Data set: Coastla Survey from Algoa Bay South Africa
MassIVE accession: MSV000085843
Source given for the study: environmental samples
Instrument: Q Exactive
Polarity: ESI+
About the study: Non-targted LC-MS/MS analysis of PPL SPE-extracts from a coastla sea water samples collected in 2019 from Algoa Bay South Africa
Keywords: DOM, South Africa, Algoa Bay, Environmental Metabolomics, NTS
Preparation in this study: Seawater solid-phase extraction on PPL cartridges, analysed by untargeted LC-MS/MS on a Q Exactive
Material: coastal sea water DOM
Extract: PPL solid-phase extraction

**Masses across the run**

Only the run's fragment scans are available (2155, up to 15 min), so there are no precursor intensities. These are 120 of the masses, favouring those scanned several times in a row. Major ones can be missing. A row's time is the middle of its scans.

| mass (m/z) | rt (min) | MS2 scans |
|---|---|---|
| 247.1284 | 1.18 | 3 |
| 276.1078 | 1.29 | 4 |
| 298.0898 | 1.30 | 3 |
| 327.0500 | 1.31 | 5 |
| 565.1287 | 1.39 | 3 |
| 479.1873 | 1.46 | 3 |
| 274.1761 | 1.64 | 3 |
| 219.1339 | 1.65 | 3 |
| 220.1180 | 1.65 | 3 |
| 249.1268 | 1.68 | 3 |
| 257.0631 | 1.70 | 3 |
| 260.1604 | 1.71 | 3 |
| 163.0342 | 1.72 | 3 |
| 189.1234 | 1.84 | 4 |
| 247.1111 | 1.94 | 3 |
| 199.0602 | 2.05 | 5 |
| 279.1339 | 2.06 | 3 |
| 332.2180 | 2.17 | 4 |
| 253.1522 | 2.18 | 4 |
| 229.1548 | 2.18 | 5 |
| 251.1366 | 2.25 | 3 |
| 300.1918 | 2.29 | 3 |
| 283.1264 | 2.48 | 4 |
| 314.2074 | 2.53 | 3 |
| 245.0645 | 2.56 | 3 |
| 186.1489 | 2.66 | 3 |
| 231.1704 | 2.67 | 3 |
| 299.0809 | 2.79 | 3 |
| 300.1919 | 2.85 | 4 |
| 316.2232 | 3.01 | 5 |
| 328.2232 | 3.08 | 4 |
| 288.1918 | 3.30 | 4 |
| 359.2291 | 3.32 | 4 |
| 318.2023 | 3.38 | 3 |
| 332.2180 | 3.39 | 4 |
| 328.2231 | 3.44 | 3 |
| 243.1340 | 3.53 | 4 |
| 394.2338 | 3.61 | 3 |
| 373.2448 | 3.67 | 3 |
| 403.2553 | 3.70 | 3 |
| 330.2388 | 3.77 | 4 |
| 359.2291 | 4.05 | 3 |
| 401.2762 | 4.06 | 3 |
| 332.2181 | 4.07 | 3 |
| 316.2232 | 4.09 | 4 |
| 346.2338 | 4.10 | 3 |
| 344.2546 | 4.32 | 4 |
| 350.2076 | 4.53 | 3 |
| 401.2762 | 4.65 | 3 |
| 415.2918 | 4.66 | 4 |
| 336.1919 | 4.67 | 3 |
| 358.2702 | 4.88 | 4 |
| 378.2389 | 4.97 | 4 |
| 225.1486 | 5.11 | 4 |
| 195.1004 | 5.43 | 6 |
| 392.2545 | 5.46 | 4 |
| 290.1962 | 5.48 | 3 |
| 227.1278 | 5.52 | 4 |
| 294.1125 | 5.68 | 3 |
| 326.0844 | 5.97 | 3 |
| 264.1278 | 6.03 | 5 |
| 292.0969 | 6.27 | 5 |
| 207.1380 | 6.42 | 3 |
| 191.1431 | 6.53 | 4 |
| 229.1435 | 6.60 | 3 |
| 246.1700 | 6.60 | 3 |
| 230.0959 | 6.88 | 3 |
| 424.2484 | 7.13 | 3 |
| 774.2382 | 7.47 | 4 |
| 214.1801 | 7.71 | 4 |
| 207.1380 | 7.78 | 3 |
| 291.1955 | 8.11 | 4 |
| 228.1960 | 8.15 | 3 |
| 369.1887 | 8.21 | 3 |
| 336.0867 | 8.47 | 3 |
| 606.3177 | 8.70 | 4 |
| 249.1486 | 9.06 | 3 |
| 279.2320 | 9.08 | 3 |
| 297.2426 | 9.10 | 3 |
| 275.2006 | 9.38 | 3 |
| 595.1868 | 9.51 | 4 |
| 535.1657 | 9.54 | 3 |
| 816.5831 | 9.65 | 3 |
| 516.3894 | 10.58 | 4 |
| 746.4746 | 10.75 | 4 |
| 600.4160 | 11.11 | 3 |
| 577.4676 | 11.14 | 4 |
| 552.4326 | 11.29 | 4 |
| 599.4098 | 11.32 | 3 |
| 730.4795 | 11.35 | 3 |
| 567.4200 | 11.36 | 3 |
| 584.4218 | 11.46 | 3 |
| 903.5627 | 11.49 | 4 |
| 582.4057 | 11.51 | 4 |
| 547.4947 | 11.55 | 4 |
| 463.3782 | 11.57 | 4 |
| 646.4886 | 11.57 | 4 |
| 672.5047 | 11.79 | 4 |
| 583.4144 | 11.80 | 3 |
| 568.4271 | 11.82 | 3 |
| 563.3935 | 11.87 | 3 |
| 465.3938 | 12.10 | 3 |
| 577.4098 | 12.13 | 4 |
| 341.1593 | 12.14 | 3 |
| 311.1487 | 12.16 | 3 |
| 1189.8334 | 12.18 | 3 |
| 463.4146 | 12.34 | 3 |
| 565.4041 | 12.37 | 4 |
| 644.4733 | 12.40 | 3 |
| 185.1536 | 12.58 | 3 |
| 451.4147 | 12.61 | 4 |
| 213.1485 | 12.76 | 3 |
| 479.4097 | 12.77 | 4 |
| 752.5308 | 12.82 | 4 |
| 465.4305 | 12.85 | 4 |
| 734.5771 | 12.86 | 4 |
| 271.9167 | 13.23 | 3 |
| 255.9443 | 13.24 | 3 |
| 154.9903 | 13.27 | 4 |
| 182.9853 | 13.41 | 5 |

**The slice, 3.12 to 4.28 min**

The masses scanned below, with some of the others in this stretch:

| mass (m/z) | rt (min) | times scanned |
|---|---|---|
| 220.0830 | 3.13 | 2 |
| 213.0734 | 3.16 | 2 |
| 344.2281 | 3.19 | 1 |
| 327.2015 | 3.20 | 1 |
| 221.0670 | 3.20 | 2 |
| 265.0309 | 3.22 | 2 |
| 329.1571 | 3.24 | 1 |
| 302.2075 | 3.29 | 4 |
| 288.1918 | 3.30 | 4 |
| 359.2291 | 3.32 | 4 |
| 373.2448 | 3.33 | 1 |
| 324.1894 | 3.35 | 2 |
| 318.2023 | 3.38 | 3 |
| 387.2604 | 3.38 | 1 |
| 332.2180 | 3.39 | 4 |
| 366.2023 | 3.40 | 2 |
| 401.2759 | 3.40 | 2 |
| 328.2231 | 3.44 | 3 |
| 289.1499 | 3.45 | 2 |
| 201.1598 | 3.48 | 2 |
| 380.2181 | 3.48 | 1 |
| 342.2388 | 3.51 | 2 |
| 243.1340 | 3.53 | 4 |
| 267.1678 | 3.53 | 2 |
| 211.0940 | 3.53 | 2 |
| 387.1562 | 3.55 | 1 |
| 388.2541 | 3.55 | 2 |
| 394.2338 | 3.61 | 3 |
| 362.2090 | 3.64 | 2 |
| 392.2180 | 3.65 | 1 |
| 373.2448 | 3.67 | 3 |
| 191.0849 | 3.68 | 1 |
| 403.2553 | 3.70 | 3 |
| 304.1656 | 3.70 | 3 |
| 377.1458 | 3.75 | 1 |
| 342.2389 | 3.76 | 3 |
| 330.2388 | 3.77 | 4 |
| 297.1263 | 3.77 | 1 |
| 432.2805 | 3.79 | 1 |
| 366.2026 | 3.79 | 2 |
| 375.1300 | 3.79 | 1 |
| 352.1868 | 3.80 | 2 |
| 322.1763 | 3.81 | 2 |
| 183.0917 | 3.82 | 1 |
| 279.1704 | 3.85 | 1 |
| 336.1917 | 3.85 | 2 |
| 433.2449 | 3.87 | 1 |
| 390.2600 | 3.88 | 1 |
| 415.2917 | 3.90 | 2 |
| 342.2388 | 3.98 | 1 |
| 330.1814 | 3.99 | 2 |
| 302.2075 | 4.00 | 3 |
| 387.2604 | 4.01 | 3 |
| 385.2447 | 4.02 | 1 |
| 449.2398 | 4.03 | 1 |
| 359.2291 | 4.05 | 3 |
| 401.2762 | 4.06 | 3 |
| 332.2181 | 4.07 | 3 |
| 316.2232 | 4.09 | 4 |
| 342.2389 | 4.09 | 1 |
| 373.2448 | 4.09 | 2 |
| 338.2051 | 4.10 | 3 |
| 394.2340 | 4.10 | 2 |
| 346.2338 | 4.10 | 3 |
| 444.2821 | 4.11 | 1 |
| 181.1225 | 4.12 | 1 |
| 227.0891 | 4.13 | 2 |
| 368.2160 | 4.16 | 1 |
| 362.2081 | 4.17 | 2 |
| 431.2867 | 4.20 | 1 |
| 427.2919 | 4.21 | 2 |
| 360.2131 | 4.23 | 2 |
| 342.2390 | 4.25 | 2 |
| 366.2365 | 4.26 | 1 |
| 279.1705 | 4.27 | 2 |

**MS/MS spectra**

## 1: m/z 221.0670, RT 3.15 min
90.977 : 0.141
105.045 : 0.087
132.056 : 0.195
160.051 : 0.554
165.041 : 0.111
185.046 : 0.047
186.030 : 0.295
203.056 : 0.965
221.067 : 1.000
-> 6-propionylpteridine-2,4(1H,3H)-dione, C9H8N4O3, [M+H]+, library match (level 2). SMILES O=C(CC)c1cnc2[nH]c(=O)[nH]c(=O)c2n1. (Pteridines and derivatives).
Assigned peaks:
  221.067 C9H9N4O3+ (precursor)
  203.056 C9H7N4O2+ (H2O lost)
  185.046 C9H5N4O+ (2 H2O lost)
  165.041 C6H5N4O2+ (*c1cnc2[nH]c(=O)[nH]c(=O)c2n1)
  160.051 C8H6N3O+ (CH3NO2 lost)
  132.056 C7H6N3+ (C2H3NO3 lost)
  105.045 C6H5N2+

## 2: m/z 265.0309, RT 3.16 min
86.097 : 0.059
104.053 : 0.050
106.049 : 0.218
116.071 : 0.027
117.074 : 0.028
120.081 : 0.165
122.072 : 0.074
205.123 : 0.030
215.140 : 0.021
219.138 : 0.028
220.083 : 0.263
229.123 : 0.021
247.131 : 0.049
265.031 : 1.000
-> Comes out with scan 1, and the two masses fit one molecule, C9H8N4O3, as [M+H]+ there and [M+2Na-H]+ here. Going by this scan only: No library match. No confident formula.

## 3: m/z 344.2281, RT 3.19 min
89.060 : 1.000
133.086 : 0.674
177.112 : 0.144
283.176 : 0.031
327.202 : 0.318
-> heptaethylene glycol, OCCOCCOCCOCCOCCOCCOCCO; C14H30O8, [M+NH4]+. No standard was run. Confidence 0.96.
Assigned peaks:
  327.202 C14H31O8+ (NH3 lost)
  177.112 C8H17O4+ (*CCOCCOCCOCCO)
  133.086 C6H13O3+ (*CCOCCOCCO)
  89.060 C4H9O2+ (*CCOCCO)
Structure candidates for C14H30O8 [M+NH4]+, most likely first:
  heptaethylene glycol, OCCOCCOCCOCCOCCOCCOCCO, p=96%
  other, p=4%

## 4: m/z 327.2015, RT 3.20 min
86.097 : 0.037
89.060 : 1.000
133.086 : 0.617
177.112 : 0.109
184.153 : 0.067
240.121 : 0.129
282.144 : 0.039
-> Elutes with scan 3, and together they fit one molecule, C14H30O8, as [M+NH4]+ there and [M+H]+ here. heptaethylene glycol, OCCOCCOCCOCCOCCOCCOCCO; C14H30O8, [M+H]+. No standard was run. Confidence 0.95. Class: Organooxygen compounds.
Assigned peaks:
  177.112 C8H17O4+ (*CCOCCOCCOCCO)
  133.086 C6H13O3+ (*CCOCCOCCO)
  89.060 C4H9O2+ (*CCOCCO)
Structure candidates for C14H30O8 [M+H]+, most likely first:
  heptaethylene glycol, OCCOCCOCCOCCOCCOCCOCCO, p=95%
  other, p=5%

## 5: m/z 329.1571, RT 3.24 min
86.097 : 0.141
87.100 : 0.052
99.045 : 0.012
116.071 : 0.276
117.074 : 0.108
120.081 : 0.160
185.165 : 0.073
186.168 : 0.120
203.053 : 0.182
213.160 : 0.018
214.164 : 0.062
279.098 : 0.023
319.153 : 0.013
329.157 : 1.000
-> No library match. No confident formula. By mass alone: 120.081 C8H10N+, 116.071 C5H10NO2+, 86.097 C5H12N+.

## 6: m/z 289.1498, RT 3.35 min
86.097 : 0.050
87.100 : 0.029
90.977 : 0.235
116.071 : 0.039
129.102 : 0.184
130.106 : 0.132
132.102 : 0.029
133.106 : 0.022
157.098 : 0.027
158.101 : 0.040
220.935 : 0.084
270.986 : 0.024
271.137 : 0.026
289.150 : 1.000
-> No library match. No confident formula. By mass alone: 157.098 C7H13N2O2+, 132.102 C6H14NO2+, 129.102 C6H13N2O+, 116.071 C5H10NO2+, 86.097 C5H12N+.

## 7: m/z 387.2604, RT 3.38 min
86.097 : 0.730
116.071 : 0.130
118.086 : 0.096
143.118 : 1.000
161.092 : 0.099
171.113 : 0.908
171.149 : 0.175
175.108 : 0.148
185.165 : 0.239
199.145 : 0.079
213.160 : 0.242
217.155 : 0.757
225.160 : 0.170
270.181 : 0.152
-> Likely formula C18H34N4O5 ([M+H]+, ion C18H35N4O5+). Confidence 0.93. Class: Polypeptides. A better scan would help confirm this.
Assigned peaks:
  270.181 C13H24N3O3+
  225.160 C12H21N2O2+
  217.155 C10H21N2O3+
  213.160 C11H21N2O2+
  199.145 C10H19N2O2+
  185.165 C10H21N2O+
  175.108 C7H15N2O3+
  171.149 C9H19N2O+
  171.113 C8H15N2O2+
  161.092 C6H13N2O3+
  143.118 C7H15N2O+
  118.086 C5H12NO2+
  116.071 C5H10NO2+
  86.097 C5H12N+

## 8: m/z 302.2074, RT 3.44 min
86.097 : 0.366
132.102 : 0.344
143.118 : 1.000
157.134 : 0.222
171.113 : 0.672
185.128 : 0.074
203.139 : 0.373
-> Likely formula C14H27N3O4 ([M+H]+, ion C14H28N3O4+). Confidence 0.99.
Assigned peaks:
  203.139 C9H19N2O3+ (C5H9NO lost)
  185.128 C9H17N2O2+
  171.113 C8H15N2O2+
  157.134 C8H17N2O+
  143.118 C7H15N2O+
  132.102 C6H14NO2+
  86.097 C5H12N+
Structure candidates for C14H27N3O4 [M+H]+, most likely first:
  Ala-Val-Leu, CC(C)CC(NC(=O)C(NC(=O)C(C)N)C(C)C)C(=O)O, p=9%
  Ala-Val-Ile, CCC(C)C(NC(=O)C(NC(=O)C(C)N)C(C)C)C(=O)O, p=6%
  other, p=85%

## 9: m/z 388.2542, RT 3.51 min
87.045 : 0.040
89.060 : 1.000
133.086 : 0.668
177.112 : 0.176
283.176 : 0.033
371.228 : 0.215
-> Octaethylene glycol, OCCOCCOCCOCCOCCOCCOCCOCCO; C16H34O9, [M+NH4]+. No standard was run. Confidence 0.91. Class: Organooxygen compounds.
Assigned peaks:
  371.228 C16H35O9+ (NH3 lost)
  177.112 C8H17O4+ (*CCOCCOCCOCCO)
  133.086 C6H13O3+ (*CCOCCOCCO)
  89.060 C4H9O2+ (*CCOCCO)
  87.045 C4H7O2+
Structure candidates for C16H34O9 [M+NH4]+, most likely first:
  Octaethylene glycol, OCCOCCOCCOCCOCCOCCOCCOCCO, p=91%
  other, p=9%

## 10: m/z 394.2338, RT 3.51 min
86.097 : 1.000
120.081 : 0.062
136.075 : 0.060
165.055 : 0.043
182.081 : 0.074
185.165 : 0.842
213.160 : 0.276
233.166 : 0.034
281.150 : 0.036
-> [M+H]+ of C20H31N3O5; a weak lead is Leu-Val-Tyr, CC(C)CC(N)C(=O)NC(C(=O)NC(Cc1ccc(O)cc1)C(=O)O)C(C)C or something close to it. Confidence 0.52.
Assigned peaks:
  213.160 C11H21N2O2+
  185.165 C10H21N2O+
  182.081 C9H12NO3+
  165.055 C9H9O3+
  136.075 C8H10NO+
  120.081 C8H10N+
  86.097 C5H12N+
Structure candidates for C20H31N3O5 [M+H]+, most likely first:
  Leu-Val-Tyr, CC(C)CC(N)C(=O)NC(C(=O)NC(Cc1ccc(O)cc1)C(=O)O)C(C)C, p=41%
  Ile-Val-Tyr, CCC(C)C(N)C(=O)NC(C(=O)NC(Cc1ccc(O)cc1)C(=O)O)C(C)C, p=12%
  other, p=47%

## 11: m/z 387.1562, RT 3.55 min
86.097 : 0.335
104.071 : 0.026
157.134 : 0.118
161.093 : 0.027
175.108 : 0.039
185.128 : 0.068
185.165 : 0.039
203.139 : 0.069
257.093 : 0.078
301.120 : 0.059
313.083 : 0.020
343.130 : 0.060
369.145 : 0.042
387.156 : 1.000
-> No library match. Candidate ion formulas, none certain: C20H23N2O6+, score 0.26. By mass alone: 161.093 C6H13N2O3+, 157.134 C8H17N2O+, 104.071 C4H10NO2+, 86.097 C5H12N+.

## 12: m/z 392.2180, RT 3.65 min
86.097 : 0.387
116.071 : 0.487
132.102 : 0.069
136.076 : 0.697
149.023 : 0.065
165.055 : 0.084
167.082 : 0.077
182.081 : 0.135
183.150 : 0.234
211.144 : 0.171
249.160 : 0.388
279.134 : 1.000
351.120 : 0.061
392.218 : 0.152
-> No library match. Candidate ion formulas, none certain: C20H30N3O5+, score 0.59. If right, neutral C20H29N3O5, [M+H]+. If C20H30N3O5+: peaks explained: 279.134 C14H19N2O4+, 249.160 C14H21N2O2+, 211.144 C11H19N2O2+, 183.150 C10H19N2O+, 182.081 C9H12NO3+, 167.082 C8H11N2O2+, 165.055 C9H9O3+, 149.023 C8H5O3+, 136.076 C8H10NO+, 132.102 C6H14NO2+, 116.071 C5H10NO2+, 86.097 C5H12N+.

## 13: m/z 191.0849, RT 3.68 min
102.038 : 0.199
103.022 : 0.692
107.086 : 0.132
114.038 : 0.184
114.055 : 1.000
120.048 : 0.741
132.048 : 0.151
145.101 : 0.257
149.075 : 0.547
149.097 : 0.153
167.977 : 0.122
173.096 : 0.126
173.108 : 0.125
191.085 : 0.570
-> Likely formula C7H14N2O2S ([M+H]+, ion C7H15N2O2S+). Confidence 0.86.
Assigned peaks:
  191.085 C7H15N2O2S+ (precursor)
  149.075 C5H13N2OS+ (C2H2O lost)
  132.048 C5H10NOS+ (C2H5NO lost)
  120.048 C4H10NOS+ (C3H5NO lost)
  114.055 C5H8NO2+ (C2H7NS lost)
  114.038 C5H8NS+ (C2H7NO2 lost)
  103.022 C4H7OS+ (C3H8N2O lost)
  102.038 C4H8NS+ (C3H7NO2 lost)
Structure candidates for C7H14N2O2S [M+H]+, most likely first:
  S-[2-(3-aminopropanoylamino)ethyl] ethanethioate, CC(=O)SCCNC(=O)CCN, p=38%
  CC(=O)NCCC(=O)SCCN (in silico), p=4%
  other, p=58%

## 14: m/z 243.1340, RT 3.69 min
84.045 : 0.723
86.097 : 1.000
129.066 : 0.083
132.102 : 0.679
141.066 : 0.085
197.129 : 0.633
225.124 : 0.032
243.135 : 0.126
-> The ion is C11H19N2O4+. Confidence 1.00. Class: Carboxylic acids and derivatives.
Assigned peaks:
  243.135 C11H19N2O4+ (precursor)
  197.129 C10H17N2O2+ (CH2O2 lost)
  141.066 C6H9N2O2+
  132.102 C6H14NO2+
  129.066 C5H9N2O2+
  86.097 C5H12N+
  84.045 C4H6NO+

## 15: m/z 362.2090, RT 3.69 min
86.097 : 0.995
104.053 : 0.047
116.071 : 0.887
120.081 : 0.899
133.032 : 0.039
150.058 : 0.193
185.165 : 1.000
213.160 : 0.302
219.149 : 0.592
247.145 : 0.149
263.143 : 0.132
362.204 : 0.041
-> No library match. No confident formula. By mass alone: 120.081 C8H10N+, 116.071 C5H10NO2+, 86.097 C5H12N+.

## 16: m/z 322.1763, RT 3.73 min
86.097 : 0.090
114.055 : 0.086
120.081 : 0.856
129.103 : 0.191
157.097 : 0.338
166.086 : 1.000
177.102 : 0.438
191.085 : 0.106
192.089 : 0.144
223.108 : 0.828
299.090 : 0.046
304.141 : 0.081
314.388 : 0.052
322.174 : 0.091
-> [M+H]+ of C16H23N3O4; probably Val-Gly-Phe, CC(C)C(N)C(=O)NCC(=O)NC(Cc1ccccc1)C(=O)O or a near isomer. Confidence 0.73. Class: Polypeptides.
Assigned peaks:
  322.174 C16H24N3O4+ (precursor)
  223.108 C11H15N2O3+ (C5H9NO lost)
  192.089 C10H12N2O2+•
  191.085 C15H11+
  177.102 C10H13N2O+
  166.086 C9H12NO2+
  157.097 C7H13N2O2+
  129.103 C6H13N2O+
  120.081 C8H10N+
  114.055 C5H8NO2+
  86.097 C5H12N+

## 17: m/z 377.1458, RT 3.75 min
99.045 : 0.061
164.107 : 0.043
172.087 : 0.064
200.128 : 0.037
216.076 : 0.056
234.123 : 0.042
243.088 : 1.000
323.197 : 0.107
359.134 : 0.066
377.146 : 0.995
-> Likely Riboflavin, Cc1cc2nc3c(=O)[nH]c(=O)nc-3n(CC(O)C(O)C(O)CO)c2cc1C (C17H20N4O6, [M+H]+). Confidence 0.85. Class: Pteridines and derivatives.
Assigned peaks:
  377.146 C17H21N4O6+ (precursor)
  172.087 C10H10N3+
  164.107 C10H14NO+
  99.045 C5H7O2+
Structure candidates for C17H20N4O6 [M+H]+, most likely first:
  Riboflavin, Cc1cc2nc3c(=O)[nH]c(=O)nc-3n(CC(O)C(O)C(O)CO)c2cc1C, p=85%
  other, p=15%

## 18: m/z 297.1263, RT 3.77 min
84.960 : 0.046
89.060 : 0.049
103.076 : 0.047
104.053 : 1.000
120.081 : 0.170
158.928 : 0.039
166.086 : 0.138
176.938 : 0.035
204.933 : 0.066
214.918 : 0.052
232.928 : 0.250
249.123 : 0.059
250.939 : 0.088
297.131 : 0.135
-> [M+H]+ of C14H20N2O3S; a weak lead is H-Met-Phe-OH, CSCCC(N)C(=O)NC(Cc1ccccc1)C(=O)O or something close to it. Confidence 0.65. Class: Carboxylic acids and derivatives.
Assigned peaks:
  297.131 C14H21N2O3S+ (precursor)
  249.123 C13H17N2O3+ (CH4S lost)
  166.086 C9H12NO2+
  120.081 C8H10N+
  104.053 C4H10NS+
  103.076 C5H11O2+

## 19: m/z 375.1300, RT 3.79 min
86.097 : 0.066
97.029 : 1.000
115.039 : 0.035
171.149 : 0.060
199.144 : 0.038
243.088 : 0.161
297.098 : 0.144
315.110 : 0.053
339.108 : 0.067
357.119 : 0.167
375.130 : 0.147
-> [M+H]+ of C17H18N4O6; a weak lead is Vitamin B2 aldehyde, Cc1cc2nc3c(=O)[nH]c(=O)nc-3n(CC(O)C(O)C(O)C=O)c2cc1C or something close to it. Confidence 0.51. Class: Pteridines and derivatives.
Assigned peaks:
  375.130 C17H19N4O6+ (precursor)
  357.119 C17H17N4O5+ (H2O lost)
  315.110 C15H15N4O4+ (C2H4O2 lost)
  243.088 C12H11N4O2+
  97.029 C5H5O2+
  86.097 C5H12N+
Structure candidates for C17H18N4O6 [M+H]+, most likely first:
  Vitamin B2 aldehyde, Cc1cc2nc3c(=O)[nH]c(=O)nc-3n(CC(O)C(O)C(O)C=O)c2cc1C, p=36%
  Cc1cc2nc3c(=O)[nH]c(=O)nc-3n(CC3OC(O)C(O)C3O)c2cc1C, p=32%
  other, p=32%

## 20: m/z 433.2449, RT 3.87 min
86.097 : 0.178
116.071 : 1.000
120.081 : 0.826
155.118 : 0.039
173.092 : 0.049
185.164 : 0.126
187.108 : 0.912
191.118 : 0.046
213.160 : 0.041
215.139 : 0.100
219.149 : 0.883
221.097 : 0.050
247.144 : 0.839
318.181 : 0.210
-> [M+H]+ of C22H32N4O5; probably CC(NC(=O)C(NC(=O)C(N)Cc1ccccc1)C(C)C)C(=O)N1CCCC1C(=O)O or a near isomer. Confidence 0.74.
Assigned peaks:
  318.181 C17H24N3O3+
  247.144 C14H19N2O2+
  221.097 C16H13O+
  219.149 C13H19N2O+
  215.139 C10H19N2O3+
  213.160 C11H21N2O2+
  191.118 C11H15N2O+
  187.108 C8H15N2O3+
  185.164 C10H21N2O+
  173.092 C7H13N2O3+
  120.081 C8H10N+
  116.071 C5H10NO2+
  86.097 C5H12N+

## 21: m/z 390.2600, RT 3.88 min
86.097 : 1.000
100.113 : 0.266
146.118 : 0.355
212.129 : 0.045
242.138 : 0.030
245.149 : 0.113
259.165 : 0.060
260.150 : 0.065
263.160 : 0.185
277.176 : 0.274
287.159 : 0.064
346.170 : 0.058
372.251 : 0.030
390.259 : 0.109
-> Ion formula probably C18H36N3O6+. Confidence 0.83.
Assigned peaks:
  390.259 C18H36N3O6+ (precursor)
  277.176 C12H25N2O5+
  263.160 C11H23N2O5+
  260.150 C12H22NO5+
  259.165 C12H23N2O4+
  245.149 C11H21N2O4+
  212.129 C11H18NO3+
  146.118 C7H16NO2+
  100.113 C6H14N+
  86.097 C5H12N+

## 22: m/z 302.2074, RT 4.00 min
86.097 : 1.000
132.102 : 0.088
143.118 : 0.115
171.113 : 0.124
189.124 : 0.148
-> Likely formula C14H27N3O4 ([M+H]+, ion C14H28N3O4+). Confidence 0.98.
Assigned peaks:
  189.124 C8H17N2O3+
  171.113 C8H15N2O2+
  143.118 C7H15N2O+
  132.102 C6H14NO2+
  86.097 C5H12N+
Structure candidates for C14H27N3O4 [M+H]+, most likely first:
  CC(C)CC(N)C(=O)NCC(=O)NC(CC(C)C)C(=O)O, p=13%
  Leu-Gly-Ile, CCC(C)C(NC(=O)CNC(=O)C(N)CC(C)C)C(=O)O, p=8%
  Ile-Gly-Leu, CCC(C)C(N)C(=O)NCC(=O)NC(CC(C)C)C(=O)O, p=7%
  Ile-Gly-Ile, CCC(C)C(N)C(=O)NCC(=O)NC(C(=O)O)C(C)CC, p=5%
  other, p=67%

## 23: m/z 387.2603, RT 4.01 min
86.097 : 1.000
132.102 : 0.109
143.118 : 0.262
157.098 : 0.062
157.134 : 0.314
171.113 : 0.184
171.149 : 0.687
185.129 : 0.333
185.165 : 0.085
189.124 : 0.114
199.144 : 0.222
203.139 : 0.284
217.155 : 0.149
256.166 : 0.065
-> Likely formula C18H34N4O5 ([M+H]+, ion C18H35N4O5+). Confidence 0.94. Class: Polypeptides.
Assigned peaks:
  256.166 C12H22N3O3+
  217.155 C10H21N2O3+
  203.139 C9H19N2O3+
  199.144 C10H19N2O2+
  189.124 C8H17N2O3+
  185.165 C10H21N2O+
  185.129 C9H17N2O2+
  171.149 C9H19N2O+
  171.113 C8H15N2O2+
  157.134 C8H17N2O+
  157.098 C7H13N2O2+
  143.118 C7H15N2O+
  132.102 C6H14NO2+
  86.097 C5H12N+

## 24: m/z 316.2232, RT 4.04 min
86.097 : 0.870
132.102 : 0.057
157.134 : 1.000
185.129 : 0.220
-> Likely formula C15H29N3O4 ([M+H]+, ion C15H30N3O4+). Confidence 1.00.
Assigned peaks:
  185.129 C9H17N2O2+
  157.134 C8H17N2O+
  132.102 C6H14NO2+
  86.097 C5H12N+
Structure candidates for C15H29N3O4 [M+H]+, most likely first:
  Ala-Ile-Ile, CCC(C)C(NC(=O)C(NC(=O)C(C)N)C(C)CC)C(=O)O, p=8%
  Ala-Ile-Leu, CCC(C)C(NC(=O)C(C)N)C(=O)NC(CC(C)C)C(=O)O, p=6%
  Ala-Leu-Ile, CCC(C)C(NC(=O)C(CC(C)C)NC(=O)C(C)N)C(=O)O, p=5%
  Ala-Leu-Leu, CC(C)CC(NC(=O)C(CC(C)C)NC(=O)C(C)N)C(=O)O, p=3%
  other, p=78%

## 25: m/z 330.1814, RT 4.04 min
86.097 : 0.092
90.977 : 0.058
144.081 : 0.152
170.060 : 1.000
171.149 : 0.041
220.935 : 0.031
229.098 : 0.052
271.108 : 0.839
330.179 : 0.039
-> Ion formula probably C18H24N3O3+. Confidence 0.65.
Assigned peaks:
  330.179 C18H24N3O3+ (precursor)
  271.108 C15H15N2O3+ (C3H9N lost)
  229.098 C13H13N2O2+
  171.149 C9H19N2O+
  170.060 C11H8NO+
  144.081 C10H10N+
  86.097 C5H12N+

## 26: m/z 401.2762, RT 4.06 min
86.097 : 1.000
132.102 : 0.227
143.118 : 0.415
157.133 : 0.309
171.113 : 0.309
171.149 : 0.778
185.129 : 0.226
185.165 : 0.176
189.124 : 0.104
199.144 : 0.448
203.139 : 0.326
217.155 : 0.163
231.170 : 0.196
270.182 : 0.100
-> Likely formula C19H36N4O5 ([M+H]+, ion C19H37N4O5+). Confidence 0.94.
Assigned peaks:
  270.182 C13H24N3O3+
  231.170 C11H23N2O3+
  217.155 C10H21N2O3+
  203.139 C9H19N2O3+
  199.144 C10H19N2O2+
  189.124 C8H17N2O3+
  185.165 C10H21N2O+
  185.129 C9H17N2O2+
  171.149 C9H19N2O+
  171.113 C8H15N2O2+
  157.133 C8H17N2O+
  143.118 C7H15N2O+
  132.102 C6H14NO2+
  86.097 C5H12N+

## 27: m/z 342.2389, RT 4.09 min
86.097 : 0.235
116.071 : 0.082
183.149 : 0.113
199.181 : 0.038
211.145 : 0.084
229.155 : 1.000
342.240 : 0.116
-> [M+H]+, C17H31N3O4, C1CCN(C(=O)C(N)C(C)CC)C1C(=O)NC(C(=O)O)C(C)CC, diprotin A [level 2] No standard was run, so an isomer is possible.
Assigned peaks:
  342.240 C17H32N3O4+ (precursor)
  229.155 C11H21N2O3+
  211.145 C11H19N2O2+
  183.149 C10H19N2O+
  86.097 C5H12N+

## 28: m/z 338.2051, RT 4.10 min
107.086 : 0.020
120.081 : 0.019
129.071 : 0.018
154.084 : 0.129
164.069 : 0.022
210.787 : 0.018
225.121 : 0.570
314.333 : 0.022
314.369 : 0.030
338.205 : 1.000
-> Appears at about the same time as scan 24, and the two masses fit one molecule, C15H29N3O4, as [M+H]+ there and [M+Na]+ here. The ion is then C15H29N3NaO4+.
Assigned peaks:
  338.205 C15H29N3NaO4+ (precursor)
  225.121 C9H18N2NaO3+
  154.084 C6H13NNaO2+

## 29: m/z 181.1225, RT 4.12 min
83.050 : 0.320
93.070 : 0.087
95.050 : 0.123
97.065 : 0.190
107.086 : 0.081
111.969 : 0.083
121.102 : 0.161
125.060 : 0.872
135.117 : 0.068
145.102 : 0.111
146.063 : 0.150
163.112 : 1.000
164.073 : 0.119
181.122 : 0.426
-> The ion is C11H17O2+. May be an in-source fragment. Confidence 1.00.
Assigned peaks:
  181.122 C11H17O2+ (precursor)
  163.112 C11H15O+ (H2O lost)
  145.102 C11H13+ (2 H2O lost)
  135.117 C10H15+ (CH2O2 lost)
  125.060 C7H9O2+ (C4H8 lost)
  121.102 C9H13+ (C2H4O2 lost)
  107.086 C8H11+ (C3H6O2 lost)
  97.065 C6H9O+ (C5H8O lost)
  95.050 C6H7O+ (C5H10O lost)
  93.070 C7H9+ (C4H8O2 lost)
  83.050 C5H7O+ (C6H10O lost)

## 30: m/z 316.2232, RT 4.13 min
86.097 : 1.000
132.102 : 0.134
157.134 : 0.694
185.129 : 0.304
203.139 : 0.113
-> Likely formula C15H29N3O4 ([M+H]+, ion C15H30N3O4+). Confidence 1.00.
Assigned peaks:
  203.139 C9H19N2O3+
  185.129 C9H17N2O2+
  157.134 C8H17N2O+
  132.102 C6H14NO2+
  86.097 C5H12N+
Structure candidates for C15H29N3O4 [M+H]+, most likely first:
  Leu-Ala-Leu, CC(C)CC(N)C(=O)NC(C)C(=O)NC(CC(C)C)C(=O)O, p=13%
  other, p=87%

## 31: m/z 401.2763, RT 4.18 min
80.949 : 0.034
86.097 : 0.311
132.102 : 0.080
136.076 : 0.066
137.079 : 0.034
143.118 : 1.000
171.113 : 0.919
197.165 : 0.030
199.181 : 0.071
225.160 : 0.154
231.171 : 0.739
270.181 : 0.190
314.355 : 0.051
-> Likely formula C19H36N4O5 ([M+H]+, ion C19H37N4O5+). Confidence 0.91.
Assigned peaks:
  270.181 C13H24N3O3+
  231.171 C11H23N2O3+
  225.160 C12H21N2O2+
  199.181 C11H23N2O+
  171.113 C8H15N2O2+
  143.118 C7H15N2O+
  136.076 C8H10NO+
  132.102 C6H14NO2+
  86.097 C5H12N+

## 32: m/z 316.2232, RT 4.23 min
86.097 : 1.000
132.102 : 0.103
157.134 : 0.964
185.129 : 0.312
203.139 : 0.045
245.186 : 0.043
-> Likely formula C15H29N3O4 ([M+H]+, ion C15H30N3O4+). Confidence 0.99.
Assigned peaks:
  245.186 C12H25N2O3+ (C3H5NO lost)
  203.139 C9H19N2O3+
  185.129 C9H17N2O2+
  157.134 C8H17N2O+
  132.102 C6H14NO2+
  86.097 C5H12N+
Structure candidates for C15H29N3O4 [M+H]+, most likely first:
  Ala-Ile-Ile, CCC(C)C(NC(=O)C(NC(=O)C(C)N)C(C)CC)C(=O)O, p=8%
  Ala-Ile-Leu, CCC(C)C(NC(=O)C(C)N)C(=O)NC(CC(C)C)C(=O)O, p=6%
  Ala-Leu-Ile, CCC(C)C(NC(=O)C(CC(C)C)NC(=O)C(C)N)C(=O)O, p=5%
  Ala-Leu-Leu, CC(C)CC(NC(=O)C(CC(C)C)NC(=O)C(C)N)C(=O)O, p=3%
  other, p=78%

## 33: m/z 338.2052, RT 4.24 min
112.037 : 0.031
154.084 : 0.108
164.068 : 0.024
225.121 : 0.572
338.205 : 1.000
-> This mass peaks at the same time as that of scan 24, and the two masses fit one molecule, C15H29N3O4, as [M+H]+ there and [M+Na]+ here. The ion is then C15H29N3NaO4+.
Assigned peaks:
  338.205 C15H29N3NaO4+ (precursor)
  225.121 C9H18N2NaO3+
  164.068 C7H11NNaO2+
  154.084 C6H13NNaO2+
  112.037 C3H7NNaO2+

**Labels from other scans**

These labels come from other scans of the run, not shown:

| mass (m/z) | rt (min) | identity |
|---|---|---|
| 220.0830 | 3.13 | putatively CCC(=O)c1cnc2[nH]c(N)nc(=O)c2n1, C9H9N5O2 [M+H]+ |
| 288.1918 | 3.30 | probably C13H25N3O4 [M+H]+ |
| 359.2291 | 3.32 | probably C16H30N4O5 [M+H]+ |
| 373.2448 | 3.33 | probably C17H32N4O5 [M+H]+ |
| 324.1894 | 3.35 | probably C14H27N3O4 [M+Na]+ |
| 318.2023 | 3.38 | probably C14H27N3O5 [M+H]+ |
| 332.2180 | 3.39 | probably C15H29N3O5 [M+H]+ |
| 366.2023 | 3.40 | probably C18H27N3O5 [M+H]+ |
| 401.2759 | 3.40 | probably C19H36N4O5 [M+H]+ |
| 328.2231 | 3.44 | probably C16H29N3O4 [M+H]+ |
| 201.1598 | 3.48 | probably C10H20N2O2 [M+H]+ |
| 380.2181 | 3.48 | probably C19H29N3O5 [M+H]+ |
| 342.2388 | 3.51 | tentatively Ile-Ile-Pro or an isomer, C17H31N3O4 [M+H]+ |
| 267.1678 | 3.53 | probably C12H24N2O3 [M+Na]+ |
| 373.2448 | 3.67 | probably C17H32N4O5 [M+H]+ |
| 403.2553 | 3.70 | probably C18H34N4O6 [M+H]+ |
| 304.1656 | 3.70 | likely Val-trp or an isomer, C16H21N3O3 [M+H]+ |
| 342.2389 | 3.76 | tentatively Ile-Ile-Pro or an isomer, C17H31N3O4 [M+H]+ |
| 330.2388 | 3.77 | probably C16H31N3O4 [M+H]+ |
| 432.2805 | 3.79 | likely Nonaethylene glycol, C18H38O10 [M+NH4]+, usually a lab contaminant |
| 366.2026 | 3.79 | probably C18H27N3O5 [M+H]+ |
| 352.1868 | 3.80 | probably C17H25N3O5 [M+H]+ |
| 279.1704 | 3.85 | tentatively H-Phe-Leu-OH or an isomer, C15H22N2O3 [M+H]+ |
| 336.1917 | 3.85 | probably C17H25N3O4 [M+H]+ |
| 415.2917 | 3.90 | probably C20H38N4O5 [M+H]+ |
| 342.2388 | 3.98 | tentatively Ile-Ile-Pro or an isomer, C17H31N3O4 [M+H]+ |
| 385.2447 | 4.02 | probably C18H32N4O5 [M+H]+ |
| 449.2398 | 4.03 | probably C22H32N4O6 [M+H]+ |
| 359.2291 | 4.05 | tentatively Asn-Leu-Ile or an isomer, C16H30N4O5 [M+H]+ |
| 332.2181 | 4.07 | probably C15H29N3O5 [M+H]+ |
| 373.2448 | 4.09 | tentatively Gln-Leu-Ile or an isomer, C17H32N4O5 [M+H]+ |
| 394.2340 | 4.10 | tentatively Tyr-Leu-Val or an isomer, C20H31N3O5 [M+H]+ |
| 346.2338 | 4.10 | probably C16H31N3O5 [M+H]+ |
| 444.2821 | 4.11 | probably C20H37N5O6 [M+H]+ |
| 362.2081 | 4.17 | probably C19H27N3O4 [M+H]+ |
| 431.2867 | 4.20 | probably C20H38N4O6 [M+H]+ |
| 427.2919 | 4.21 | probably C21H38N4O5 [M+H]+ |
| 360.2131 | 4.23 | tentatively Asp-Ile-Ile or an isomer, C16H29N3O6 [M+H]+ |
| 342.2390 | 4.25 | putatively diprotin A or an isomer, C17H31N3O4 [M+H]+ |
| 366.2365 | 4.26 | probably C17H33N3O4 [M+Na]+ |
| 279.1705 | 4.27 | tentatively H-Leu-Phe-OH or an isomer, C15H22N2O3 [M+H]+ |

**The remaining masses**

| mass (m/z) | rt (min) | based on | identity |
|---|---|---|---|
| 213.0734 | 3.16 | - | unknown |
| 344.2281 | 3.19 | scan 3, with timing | probably [M+NH4]+ of the molecule that gives 327.2015 (heptaethylene glycol), usually a lab contaminant |
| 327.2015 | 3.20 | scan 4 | heptaethylene glycol, C14H30O8 [M+H]+, usually a lab contaminant |
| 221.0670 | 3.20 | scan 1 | putatively 6-propionylpteridine-2,4(1H,3H)-dione, C9H8N4O3 [M+H]+ |
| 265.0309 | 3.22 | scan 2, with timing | probably [M+2Na-H]+ of the molecule that gives 221.0670 (putatively 6-propionylpteridine-2,4(1H,3H)-dione) |
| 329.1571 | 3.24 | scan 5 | unknown |
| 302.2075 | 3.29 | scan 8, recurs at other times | probably C14H27N3O4 [M+H]+ (perhaps background, or a peak's tail) |
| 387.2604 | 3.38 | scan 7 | probably C18H34N4O5 [M+H]+ |
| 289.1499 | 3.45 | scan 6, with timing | probably [M+2Na-H]+ of the molecule that gives 267.1678 (C12H24N2O3) |
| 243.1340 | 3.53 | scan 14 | C11H19N2O4+ |
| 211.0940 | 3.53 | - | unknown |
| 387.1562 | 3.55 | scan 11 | unknown |
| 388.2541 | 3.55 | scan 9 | Octaethylene glycol, C16H34O9 [M+NH4]+, usually a lab contaminant |
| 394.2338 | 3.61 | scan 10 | tentatively Leu-Val-Tyr or an isomer, C20H31N3O5 [M+H]+ |
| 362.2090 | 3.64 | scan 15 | unknown |
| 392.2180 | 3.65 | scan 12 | unknown |
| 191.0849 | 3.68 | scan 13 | probably C7H14N2O2S [M+H]+ |
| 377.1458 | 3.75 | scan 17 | likely Riboflavin, C17H20N4O6 [M+H]+ |
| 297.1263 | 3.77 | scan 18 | tentatively H-Met-Phe-OH or an isomer, C14H20N2O3S [M+H]+ |
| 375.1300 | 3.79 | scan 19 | tentatively Vitamin B2 aldehyde or an isomer, C17H18N4O6 [M+H]+ |
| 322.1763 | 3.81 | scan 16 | likely Val-Gly-Phe or an isomer, C16H23N3O4 [M+H]+ |
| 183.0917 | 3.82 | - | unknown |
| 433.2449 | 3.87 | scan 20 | likely CC(NC(=O)C(NC(=O)C(N)Cc1ccccc1)C(C)C)C(=O)N1CCCC1C(=O)O or an isomer, C22H32N4O5 [M+H]+ |
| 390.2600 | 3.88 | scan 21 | tentatively C18H36N3O6+ |
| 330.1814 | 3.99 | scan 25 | tentatively C18H24N3O3+ |
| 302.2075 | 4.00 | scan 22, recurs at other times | probably C14H27N3O4 [M+H]+ (perhaps background, or a peak's tail) |
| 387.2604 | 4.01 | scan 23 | probably C18H34N4O5 [M+H]+ |
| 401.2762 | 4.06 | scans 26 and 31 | probably C19H36N4O5 [M+H]+ |
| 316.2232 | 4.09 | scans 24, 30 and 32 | probably C15H29N3O4 [M+H]+ |
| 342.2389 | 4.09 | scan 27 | putatively diprotin A or an isomer, C17H31N3O4 [M+H]+ |
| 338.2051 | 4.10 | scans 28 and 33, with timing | probably [M+Na]+ of the molecule that gives 316.2232 (C15H29N3O4) |
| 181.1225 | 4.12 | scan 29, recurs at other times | C11H17O2+ (perhaps background, or a peak's tail) |
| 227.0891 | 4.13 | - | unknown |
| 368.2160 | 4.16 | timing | probably [M+Na]+ of the molecule that gives 346.2338 (C16H31N3O5) |

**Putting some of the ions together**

- At 3.20 min, 2 masses probably come from one molecule, heptaethylene glycol (C14H30O8), usually a lab contaminant: 327.2015 [M+H]+ and 344.2281 [M+NH4]+.
- At 3.20 min, 2 masses probably come from one molecule, putatively 6-propionylpteridine-2,4(1H,3H)-dione (C9H8N4O3): 221.0670 [M+H]+ and 265.0309 [M+2Na-H]+.
- At 3.53 min, 2 masses probably come from one molecule, C12H24N2O3: 267.1678 [M+Na]+ and 289.1499 [M+2Na-H]+.
- At 4.09 min, 2 masses probably come from one molecule, C15H29N3O4: 316.2232 [M+H]+ and 338.2051 [M+Na]+.
- At 4.10 min, 2 masses probably come from one molecule, C16H31N3O5: 346.2338 [M+H]+ and 368.2160 [M+Na]+.